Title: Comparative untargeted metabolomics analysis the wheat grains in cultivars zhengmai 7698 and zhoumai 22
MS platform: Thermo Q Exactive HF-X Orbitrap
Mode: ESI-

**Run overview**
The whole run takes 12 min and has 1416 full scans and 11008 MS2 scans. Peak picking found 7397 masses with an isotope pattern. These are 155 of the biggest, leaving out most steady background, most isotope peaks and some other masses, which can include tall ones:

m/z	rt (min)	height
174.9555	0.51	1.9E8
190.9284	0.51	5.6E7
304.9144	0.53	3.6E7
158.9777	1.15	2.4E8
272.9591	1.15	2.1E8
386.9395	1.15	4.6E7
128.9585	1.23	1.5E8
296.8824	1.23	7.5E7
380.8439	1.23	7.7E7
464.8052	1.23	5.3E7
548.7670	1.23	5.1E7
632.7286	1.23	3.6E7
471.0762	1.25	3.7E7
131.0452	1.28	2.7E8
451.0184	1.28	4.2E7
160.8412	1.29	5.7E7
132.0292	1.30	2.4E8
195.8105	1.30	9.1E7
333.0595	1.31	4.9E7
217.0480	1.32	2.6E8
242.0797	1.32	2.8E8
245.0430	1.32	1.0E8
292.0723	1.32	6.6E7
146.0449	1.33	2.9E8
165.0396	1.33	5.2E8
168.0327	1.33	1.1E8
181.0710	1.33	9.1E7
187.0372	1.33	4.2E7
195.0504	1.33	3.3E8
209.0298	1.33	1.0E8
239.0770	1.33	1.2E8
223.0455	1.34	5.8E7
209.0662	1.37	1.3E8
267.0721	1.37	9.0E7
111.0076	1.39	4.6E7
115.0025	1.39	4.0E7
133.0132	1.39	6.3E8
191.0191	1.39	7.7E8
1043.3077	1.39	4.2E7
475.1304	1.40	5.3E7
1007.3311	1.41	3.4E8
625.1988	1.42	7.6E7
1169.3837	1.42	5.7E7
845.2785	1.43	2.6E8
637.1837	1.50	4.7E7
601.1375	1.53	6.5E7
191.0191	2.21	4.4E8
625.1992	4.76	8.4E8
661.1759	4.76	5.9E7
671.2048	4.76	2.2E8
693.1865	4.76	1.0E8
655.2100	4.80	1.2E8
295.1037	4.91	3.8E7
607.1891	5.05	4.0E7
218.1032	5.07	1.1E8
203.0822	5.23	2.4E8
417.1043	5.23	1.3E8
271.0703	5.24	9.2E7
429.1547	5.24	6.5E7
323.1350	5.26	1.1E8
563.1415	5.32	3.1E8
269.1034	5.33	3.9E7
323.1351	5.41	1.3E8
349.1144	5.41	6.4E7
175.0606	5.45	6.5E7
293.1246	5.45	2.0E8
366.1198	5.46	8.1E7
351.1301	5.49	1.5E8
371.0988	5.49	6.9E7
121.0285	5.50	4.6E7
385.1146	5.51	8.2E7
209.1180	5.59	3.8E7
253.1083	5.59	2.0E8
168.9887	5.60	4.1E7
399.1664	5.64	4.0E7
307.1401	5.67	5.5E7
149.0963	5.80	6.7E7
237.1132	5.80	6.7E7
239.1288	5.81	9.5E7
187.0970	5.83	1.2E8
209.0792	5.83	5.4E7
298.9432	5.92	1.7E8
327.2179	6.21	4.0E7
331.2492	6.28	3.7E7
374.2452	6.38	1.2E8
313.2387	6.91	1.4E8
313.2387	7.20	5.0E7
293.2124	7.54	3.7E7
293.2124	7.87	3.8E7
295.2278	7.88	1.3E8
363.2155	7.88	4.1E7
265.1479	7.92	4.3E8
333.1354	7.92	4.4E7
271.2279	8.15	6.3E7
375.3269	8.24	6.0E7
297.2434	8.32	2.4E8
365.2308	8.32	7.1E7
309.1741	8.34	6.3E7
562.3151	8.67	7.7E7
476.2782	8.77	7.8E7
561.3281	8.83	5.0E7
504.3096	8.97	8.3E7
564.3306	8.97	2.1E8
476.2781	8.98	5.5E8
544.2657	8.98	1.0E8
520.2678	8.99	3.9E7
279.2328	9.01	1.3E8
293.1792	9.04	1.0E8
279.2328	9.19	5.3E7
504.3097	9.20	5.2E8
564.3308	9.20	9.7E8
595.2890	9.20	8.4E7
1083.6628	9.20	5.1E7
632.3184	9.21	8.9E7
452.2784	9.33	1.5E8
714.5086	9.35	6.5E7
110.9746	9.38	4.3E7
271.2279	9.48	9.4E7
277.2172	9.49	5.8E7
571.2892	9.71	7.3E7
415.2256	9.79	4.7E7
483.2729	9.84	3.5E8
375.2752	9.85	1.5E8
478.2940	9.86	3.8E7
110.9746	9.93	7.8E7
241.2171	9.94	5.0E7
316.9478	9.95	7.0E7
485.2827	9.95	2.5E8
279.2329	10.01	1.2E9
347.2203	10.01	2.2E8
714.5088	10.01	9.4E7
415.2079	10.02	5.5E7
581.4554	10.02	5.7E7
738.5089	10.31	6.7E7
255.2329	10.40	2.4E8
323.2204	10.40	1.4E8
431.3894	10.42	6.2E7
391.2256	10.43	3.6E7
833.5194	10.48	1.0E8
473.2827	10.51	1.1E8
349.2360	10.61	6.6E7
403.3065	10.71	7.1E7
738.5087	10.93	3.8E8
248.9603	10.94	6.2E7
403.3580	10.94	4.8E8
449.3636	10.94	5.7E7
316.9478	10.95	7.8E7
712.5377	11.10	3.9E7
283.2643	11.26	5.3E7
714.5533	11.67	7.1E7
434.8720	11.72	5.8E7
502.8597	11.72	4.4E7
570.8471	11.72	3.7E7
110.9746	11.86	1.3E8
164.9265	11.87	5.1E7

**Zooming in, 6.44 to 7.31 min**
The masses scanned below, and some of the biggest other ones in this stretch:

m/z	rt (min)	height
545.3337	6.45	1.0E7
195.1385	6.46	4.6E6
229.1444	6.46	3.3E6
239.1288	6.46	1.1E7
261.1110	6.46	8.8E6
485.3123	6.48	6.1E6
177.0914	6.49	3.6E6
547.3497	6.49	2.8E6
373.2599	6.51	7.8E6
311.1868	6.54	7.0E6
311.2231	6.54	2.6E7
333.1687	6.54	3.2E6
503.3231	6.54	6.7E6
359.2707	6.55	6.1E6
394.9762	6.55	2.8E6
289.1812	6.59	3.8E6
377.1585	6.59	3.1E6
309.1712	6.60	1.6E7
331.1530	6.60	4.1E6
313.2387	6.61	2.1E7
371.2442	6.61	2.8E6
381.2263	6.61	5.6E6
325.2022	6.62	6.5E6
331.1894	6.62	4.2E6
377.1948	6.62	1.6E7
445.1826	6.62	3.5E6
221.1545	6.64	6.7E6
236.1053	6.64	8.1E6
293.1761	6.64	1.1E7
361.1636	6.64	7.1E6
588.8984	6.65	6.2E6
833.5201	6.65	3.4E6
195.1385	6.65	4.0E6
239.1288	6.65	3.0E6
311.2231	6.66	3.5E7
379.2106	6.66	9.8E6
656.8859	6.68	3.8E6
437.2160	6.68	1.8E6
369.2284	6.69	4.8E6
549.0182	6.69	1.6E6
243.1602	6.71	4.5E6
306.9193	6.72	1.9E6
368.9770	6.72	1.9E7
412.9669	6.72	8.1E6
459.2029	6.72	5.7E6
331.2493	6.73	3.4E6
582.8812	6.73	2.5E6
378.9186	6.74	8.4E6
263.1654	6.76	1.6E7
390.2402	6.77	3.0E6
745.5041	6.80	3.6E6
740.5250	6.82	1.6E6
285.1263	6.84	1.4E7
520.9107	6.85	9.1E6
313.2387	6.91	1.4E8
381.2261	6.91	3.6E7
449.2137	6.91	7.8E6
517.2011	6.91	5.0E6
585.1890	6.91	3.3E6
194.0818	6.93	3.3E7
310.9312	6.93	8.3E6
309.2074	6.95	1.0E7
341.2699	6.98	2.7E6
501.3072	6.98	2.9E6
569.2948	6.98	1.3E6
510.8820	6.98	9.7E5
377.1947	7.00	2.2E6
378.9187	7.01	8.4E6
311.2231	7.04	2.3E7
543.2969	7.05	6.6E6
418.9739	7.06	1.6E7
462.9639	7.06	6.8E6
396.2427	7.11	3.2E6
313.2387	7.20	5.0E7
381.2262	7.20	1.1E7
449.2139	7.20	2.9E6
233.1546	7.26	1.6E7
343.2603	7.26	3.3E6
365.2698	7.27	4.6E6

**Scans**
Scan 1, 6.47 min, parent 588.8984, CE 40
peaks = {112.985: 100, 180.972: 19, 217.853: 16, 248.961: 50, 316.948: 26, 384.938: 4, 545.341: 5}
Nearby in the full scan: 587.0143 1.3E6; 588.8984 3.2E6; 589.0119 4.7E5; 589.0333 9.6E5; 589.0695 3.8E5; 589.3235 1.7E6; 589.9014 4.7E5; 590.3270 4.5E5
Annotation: Likely inorganic or metal-containing ion. Estimated probability 0.80. The spectrum may be mixed.

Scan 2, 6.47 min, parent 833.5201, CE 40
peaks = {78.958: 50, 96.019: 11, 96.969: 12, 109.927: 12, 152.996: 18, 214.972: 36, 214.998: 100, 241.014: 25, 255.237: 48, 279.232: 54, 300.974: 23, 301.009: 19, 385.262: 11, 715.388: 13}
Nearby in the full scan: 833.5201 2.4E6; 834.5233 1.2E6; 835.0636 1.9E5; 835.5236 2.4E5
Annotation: Ion formula probably C43H78O13P-.

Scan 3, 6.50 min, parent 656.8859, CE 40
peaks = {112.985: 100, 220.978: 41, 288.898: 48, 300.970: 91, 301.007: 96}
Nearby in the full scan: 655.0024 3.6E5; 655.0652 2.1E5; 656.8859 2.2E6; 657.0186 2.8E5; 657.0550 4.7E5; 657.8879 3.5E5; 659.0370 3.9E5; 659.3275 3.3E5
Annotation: Likely inorganic or metal-containing ion. Estimated probability 0.65.

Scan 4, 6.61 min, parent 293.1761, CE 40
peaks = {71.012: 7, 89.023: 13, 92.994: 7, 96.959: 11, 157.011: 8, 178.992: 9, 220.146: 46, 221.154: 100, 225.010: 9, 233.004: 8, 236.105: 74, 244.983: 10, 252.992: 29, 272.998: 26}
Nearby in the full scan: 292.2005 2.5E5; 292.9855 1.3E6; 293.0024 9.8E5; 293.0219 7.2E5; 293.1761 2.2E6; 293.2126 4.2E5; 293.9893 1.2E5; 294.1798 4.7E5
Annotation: The ion is C17H25O4-. The spectrum may be mixed.

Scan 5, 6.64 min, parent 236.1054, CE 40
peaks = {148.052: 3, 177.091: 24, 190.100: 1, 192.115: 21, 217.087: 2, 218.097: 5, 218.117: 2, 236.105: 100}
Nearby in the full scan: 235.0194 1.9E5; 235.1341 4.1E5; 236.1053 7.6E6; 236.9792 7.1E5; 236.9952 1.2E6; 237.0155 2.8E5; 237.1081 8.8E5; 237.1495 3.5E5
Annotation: Neutral losses: CO2 to 192.115. Ranked ion formulas (unconfirmed): C9H19NO4P- 0.13. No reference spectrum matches.

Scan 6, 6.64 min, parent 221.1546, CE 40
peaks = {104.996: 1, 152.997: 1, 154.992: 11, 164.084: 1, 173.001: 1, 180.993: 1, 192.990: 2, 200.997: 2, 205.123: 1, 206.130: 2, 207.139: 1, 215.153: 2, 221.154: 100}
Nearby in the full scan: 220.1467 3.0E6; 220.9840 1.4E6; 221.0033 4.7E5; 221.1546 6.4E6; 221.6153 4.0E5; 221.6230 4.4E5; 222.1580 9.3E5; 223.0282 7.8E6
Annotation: Likely formula C14H22O2 ([M-H]-, ion C14H21O2-).

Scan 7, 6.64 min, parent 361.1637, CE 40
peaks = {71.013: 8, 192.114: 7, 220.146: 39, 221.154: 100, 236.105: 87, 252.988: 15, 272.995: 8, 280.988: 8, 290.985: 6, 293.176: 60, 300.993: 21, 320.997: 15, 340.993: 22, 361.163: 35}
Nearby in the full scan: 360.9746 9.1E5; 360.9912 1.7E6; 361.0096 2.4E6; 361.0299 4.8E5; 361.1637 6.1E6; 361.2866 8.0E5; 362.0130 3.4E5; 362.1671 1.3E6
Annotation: The ion is C18H26NaO6-. Another ion of the same compound would help confirm this. The spectrum may be mixed.

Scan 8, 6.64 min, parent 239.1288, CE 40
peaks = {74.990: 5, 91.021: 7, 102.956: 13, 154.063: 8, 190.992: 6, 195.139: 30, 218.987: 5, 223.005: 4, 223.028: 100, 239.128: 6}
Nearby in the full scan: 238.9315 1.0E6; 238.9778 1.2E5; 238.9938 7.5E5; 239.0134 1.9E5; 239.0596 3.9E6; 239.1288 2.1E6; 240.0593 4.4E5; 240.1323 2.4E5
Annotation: Ion formula probably C13H19O4-. The call may need more than this one scan. Much of the strong signal is not assigned to this ion. The spectrum may be mixed.

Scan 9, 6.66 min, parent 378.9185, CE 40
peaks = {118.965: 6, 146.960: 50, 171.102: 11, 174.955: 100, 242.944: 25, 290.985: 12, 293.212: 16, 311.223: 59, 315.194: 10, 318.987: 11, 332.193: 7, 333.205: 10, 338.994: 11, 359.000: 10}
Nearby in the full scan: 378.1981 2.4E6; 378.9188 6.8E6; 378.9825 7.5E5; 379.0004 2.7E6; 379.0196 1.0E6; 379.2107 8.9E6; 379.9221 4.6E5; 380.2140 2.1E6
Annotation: Likely inorganic or metal-containing ion. A better scan would help confirm this. Estimated probability 0.78. The spectrum may be mixed.

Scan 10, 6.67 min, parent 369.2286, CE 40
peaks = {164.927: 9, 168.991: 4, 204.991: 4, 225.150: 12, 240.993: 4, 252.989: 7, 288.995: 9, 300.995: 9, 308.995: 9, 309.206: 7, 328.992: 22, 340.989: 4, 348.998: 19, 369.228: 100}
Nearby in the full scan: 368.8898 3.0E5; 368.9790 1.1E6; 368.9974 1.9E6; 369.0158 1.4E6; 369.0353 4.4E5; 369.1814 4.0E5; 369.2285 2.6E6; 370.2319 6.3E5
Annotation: Formula: undetermined. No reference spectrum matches. The spectrum may be mixed.

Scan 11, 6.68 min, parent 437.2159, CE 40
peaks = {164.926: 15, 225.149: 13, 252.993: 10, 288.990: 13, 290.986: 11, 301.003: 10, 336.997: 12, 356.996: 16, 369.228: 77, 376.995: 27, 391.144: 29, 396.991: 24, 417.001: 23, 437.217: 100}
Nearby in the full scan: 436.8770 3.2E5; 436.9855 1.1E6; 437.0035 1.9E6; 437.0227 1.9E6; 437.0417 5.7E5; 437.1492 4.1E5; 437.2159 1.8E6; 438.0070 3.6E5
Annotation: Formula: undetermined. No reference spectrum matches. The spectrum may be mixed.

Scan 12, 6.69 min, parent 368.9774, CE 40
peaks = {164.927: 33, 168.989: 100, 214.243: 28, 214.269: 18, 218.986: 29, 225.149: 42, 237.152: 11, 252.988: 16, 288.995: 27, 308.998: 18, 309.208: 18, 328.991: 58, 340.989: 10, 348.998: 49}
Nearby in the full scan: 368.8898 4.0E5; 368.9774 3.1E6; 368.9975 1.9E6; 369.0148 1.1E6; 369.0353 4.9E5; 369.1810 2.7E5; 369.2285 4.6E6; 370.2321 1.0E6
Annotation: Formula: undetermined. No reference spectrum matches. The spectrum may be mixed.

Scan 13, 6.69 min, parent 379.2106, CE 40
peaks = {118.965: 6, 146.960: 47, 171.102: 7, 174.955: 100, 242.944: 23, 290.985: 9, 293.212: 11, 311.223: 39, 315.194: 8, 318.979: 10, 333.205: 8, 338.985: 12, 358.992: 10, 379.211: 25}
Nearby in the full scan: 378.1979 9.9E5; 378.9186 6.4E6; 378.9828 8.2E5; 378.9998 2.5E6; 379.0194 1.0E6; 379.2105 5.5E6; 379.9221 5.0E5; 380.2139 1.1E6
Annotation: The ion is C19H32NaO6-. Another ion of the same compound would help confirm this. Much of the strong signal is not assigned to this ion. The spectrum may be mixed.

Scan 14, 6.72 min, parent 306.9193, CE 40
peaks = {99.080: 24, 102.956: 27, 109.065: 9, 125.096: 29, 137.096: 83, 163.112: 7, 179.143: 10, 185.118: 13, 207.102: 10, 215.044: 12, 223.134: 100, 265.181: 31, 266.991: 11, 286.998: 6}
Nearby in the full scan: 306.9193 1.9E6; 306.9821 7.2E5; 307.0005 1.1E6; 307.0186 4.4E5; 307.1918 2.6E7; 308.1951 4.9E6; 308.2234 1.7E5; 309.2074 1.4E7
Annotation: Formula: undetermined. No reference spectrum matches. The spectrum may be mixed.

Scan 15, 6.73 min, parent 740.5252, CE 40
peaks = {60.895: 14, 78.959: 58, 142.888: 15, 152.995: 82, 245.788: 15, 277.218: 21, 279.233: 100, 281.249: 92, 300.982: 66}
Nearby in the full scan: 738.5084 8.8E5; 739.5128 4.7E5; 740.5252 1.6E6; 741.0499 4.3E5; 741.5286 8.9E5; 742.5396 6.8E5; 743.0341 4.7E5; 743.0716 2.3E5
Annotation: The ion is C41H75NO8P-.

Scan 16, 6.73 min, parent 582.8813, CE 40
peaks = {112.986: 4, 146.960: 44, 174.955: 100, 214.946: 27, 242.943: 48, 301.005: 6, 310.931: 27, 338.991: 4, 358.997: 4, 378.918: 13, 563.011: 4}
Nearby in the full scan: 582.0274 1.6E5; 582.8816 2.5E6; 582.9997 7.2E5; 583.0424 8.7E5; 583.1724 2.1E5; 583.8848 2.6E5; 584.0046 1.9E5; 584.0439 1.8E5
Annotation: Likely inorganic or metal-containing ion. Estimated probability 0.80.

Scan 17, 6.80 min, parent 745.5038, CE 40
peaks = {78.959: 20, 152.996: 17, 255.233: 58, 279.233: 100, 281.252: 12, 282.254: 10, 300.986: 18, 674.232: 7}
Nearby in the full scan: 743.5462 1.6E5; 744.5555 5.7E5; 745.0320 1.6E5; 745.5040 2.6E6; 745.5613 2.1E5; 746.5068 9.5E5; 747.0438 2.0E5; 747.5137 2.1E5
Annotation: The ion is C40H74O10P-. A better scan would help confirm this.

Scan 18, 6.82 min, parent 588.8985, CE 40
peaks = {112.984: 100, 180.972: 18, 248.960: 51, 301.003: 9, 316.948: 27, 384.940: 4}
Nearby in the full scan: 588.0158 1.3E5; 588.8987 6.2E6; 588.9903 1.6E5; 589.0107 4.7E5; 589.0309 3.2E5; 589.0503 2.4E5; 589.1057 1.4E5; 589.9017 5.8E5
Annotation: Likely inorganic or metal-containing ion. Estimated probability 0.80.

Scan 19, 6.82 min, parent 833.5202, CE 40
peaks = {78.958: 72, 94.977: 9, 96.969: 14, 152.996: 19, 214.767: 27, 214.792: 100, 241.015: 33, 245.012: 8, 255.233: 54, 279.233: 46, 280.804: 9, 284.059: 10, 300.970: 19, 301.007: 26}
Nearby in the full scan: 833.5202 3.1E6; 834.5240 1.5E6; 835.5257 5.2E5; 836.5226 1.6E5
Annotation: The ion is C43H78O13P-. A better scan would help confirm this.

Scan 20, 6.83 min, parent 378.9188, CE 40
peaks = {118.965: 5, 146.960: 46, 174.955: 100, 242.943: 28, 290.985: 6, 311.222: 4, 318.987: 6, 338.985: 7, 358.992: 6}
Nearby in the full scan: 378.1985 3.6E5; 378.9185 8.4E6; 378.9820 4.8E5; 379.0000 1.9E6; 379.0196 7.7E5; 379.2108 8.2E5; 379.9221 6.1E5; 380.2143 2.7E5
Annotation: Likely inorganic or metal-containing ion. Estimated probability 0.80.

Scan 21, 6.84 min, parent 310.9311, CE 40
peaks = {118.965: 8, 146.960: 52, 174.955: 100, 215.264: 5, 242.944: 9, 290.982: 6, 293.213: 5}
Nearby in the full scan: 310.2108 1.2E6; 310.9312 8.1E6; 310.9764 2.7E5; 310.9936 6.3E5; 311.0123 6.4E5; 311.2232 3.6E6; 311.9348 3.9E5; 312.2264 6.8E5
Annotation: Likely inorganic or metal-containing ion. Estimated probability 0.80.

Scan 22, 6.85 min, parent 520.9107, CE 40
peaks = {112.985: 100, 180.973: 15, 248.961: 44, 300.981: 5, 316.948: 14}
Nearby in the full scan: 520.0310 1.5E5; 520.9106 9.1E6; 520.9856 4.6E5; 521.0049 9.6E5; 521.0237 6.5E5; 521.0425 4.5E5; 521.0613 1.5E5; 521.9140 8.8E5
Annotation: Likely inorganic or metal-containing ion. Estimated probability 0.80.

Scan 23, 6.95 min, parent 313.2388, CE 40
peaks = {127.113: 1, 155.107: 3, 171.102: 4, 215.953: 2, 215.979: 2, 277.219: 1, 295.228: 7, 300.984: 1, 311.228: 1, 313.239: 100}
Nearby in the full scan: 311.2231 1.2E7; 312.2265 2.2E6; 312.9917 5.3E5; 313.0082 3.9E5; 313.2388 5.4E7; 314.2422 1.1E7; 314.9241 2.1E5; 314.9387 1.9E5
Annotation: Formula: undetermined. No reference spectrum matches.

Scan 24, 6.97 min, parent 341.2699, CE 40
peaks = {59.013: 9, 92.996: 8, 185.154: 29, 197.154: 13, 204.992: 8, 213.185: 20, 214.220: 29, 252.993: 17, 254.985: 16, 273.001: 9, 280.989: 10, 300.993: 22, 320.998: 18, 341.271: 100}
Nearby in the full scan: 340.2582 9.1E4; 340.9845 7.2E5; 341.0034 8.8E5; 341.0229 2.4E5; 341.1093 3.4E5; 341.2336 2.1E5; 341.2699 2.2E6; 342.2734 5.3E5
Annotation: Formula: undetermined. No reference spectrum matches. The spectrum may be mixed.

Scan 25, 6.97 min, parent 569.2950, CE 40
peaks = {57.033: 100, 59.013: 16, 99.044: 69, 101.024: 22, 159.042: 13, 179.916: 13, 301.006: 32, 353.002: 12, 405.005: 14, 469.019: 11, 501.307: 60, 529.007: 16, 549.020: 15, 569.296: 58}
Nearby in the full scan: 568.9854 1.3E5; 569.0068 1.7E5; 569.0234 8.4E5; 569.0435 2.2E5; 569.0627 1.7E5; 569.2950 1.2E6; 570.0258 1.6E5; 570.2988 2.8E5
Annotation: Ranked ion formulas (unconfirmed): C27H46N4O5PS- 0.19. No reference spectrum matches. The spectrum may be mixed.

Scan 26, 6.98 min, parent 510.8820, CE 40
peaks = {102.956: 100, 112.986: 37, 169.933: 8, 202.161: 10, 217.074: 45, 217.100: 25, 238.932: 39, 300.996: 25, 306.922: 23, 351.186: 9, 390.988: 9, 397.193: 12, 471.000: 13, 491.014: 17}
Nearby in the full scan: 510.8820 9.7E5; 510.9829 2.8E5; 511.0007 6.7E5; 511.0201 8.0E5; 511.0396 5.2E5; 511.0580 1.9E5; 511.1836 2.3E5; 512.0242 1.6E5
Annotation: Likely inorganic or metal-containing ion. A better scan would help confirm this. Estimated probability 0.78. The spectrum may be mixed.

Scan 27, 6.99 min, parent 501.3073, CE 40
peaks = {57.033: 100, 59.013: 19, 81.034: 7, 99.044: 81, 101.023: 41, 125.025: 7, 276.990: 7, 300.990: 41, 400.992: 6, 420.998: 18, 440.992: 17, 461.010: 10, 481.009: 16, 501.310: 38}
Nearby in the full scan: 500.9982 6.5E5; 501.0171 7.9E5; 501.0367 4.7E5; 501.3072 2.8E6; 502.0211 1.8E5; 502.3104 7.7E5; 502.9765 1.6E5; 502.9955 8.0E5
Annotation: Likely formula C26H46O9 ([M-H]-, ion C26H45O9-). Estimated probability 0.75.
Peak formulas, by exact mass:
- 57.033 C3H5O-
- 59.013 C2H3O2-
- 81.034 C5H5O-
- 99.044 C5H7O2-
- 101.023 C4H5O3-

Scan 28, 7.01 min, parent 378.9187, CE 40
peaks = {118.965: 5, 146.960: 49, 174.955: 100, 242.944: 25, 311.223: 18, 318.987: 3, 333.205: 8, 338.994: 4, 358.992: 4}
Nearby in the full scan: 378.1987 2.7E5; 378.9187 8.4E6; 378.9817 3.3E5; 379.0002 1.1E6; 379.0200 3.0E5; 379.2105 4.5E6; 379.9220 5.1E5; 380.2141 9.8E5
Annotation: Likely inorganic or metal-containing ion. Estimated probability 0.80.

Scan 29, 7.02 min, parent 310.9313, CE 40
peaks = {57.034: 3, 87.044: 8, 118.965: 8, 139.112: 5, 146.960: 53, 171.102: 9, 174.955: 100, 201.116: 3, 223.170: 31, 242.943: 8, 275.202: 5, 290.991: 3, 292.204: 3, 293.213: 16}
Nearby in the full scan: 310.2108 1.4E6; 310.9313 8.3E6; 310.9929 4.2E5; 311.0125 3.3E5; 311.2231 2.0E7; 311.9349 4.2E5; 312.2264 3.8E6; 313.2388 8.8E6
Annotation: Likely inorganic or metal-containing ion. A better scan would help confirm this. Estimated probability 0.78. The spectrum may be mixed.

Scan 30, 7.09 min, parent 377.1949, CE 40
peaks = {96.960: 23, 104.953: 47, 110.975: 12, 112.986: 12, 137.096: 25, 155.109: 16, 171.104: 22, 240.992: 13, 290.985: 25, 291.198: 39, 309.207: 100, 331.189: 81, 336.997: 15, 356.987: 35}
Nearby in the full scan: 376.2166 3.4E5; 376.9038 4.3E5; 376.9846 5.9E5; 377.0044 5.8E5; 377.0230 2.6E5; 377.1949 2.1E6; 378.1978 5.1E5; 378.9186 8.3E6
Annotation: The ion is C19H30NaO6-. Another ion of the same compound would help confirm this.

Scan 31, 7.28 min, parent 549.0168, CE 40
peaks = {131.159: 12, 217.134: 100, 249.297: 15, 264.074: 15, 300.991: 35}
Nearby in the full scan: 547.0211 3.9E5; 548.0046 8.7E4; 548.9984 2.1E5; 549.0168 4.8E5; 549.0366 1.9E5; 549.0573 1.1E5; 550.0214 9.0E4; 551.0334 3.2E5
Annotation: Ranked ion formulas (unconfirmed): C14H19N2O17P2- 0.11. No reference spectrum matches. The spectrum may be mixed.

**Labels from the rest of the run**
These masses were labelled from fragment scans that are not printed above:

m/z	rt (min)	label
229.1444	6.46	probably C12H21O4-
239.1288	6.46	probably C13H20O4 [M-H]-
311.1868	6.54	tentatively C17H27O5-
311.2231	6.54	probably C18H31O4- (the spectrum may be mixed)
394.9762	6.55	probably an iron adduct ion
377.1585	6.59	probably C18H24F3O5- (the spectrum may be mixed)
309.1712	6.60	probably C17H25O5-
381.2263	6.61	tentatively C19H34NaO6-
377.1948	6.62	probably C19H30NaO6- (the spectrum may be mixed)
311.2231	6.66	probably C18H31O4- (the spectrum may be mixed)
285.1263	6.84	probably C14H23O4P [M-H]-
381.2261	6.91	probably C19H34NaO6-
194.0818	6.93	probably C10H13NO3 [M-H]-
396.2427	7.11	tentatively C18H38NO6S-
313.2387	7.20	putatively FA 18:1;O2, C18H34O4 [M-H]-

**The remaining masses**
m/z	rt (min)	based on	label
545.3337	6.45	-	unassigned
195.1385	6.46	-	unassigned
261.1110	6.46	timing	probably [M+Na-2H]- of the molecule that gives 239.1288 (C13H20O4)
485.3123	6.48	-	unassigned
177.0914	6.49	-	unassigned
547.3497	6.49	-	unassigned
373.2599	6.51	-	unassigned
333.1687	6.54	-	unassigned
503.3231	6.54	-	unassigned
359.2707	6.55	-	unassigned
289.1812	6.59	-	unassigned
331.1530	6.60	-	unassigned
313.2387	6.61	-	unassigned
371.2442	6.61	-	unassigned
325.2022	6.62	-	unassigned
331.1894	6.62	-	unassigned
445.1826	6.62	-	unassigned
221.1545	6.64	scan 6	probably C14H22O2 [M-H]-
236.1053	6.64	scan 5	unassigned
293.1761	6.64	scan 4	probably C17H25O4- (the spectrum may be mixed)
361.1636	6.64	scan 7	probably C18H26NaO6- (the spectrum may be mixed)
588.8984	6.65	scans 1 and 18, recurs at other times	probably an inorganic or metal-containing ion (perhaps background, or a peak's tail)
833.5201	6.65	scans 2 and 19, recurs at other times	tentatively C43H78O13P- (perhaps background, or a peak's tail)
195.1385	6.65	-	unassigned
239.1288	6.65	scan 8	tentatively C13H19O4- (the spectrum may be mixed)
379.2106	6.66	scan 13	probably C19H32NaO6- (the spectrum may be mixed)
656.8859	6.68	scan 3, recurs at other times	probably an inorganic or metal-containing ion (perhaps background, or a peak's tail)
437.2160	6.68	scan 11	unassigned
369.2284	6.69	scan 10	unassigned
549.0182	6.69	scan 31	unassigned
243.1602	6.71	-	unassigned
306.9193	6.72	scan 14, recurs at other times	unassigned (perhaps background, or a peak's tail)
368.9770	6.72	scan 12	unassigned
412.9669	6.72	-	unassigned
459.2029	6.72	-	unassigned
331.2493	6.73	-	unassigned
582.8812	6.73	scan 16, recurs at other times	probably an inorganic or metal-containing ion (perhaps background, or a peak's tail)
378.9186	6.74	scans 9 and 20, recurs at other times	probably an inorganic or metal-containing ion (perhaps background, or a peak's tail)
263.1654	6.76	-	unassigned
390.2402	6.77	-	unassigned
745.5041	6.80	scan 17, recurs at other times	probably C40H74O10P- (perhaps background, or a peak's tail)
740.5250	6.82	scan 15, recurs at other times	probably C41H75NO8P- (perhaps background, or a peak's tail)
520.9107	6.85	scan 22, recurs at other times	probably an inorganic or metal-containing ion (perhaps background, or a peak's tail)
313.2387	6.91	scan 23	unassigned
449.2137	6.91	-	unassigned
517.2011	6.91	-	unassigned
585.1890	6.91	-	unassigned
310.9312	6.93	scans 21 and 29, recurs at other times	probably an inorganic or metal-containing ion (perhaps background, or a peak's tail)
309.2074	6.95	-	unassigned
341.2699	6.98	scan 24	unassigned
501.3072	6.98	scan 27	probably C26H46O9 [M-H]-
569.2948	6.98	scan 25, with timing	probably [M-H+HCOONa]- of the molecule that gives 501.3072 (C26H46O9)
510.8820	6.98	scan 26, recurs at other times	probably an inorganic or metal-containing ion (perhaps background, or a peak's tail)
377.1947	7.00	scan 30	probably C19H30NaO6-
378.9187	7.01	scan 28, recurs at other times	probably an inorganic or metal-containing ion (perhaps background, or a peak's tail)
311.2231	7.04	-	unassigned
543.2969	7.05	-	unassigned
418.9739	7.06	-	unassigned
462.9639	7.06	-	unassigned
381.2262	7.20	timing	probably [M-H+HCOONa]- of the molecule that gives 313.2387 (putatively FA 18:1;O2)
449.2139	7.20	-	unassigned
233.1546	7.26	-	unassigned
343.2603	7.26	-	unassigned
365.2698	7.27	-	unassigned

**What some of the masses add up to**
- At 6.46 min, 2 masses probably come from one molecule, C13H20O4: 239.1288 [M-H]- and 261.1110 [M+Na-2H]-.
- At 6.98 min, 2 masses probably come from one molecule, C26H46O9: 501.3072 [M-H]- and 569.2948 [M-H+HCOONa]-.
- At 7.20 min, 2 masses probably come from one molecule, putatively FA 18:1;O2 (C18H34O4): 313.2387 [M-H]- and 381.2262 [M-H+HCOONa]-.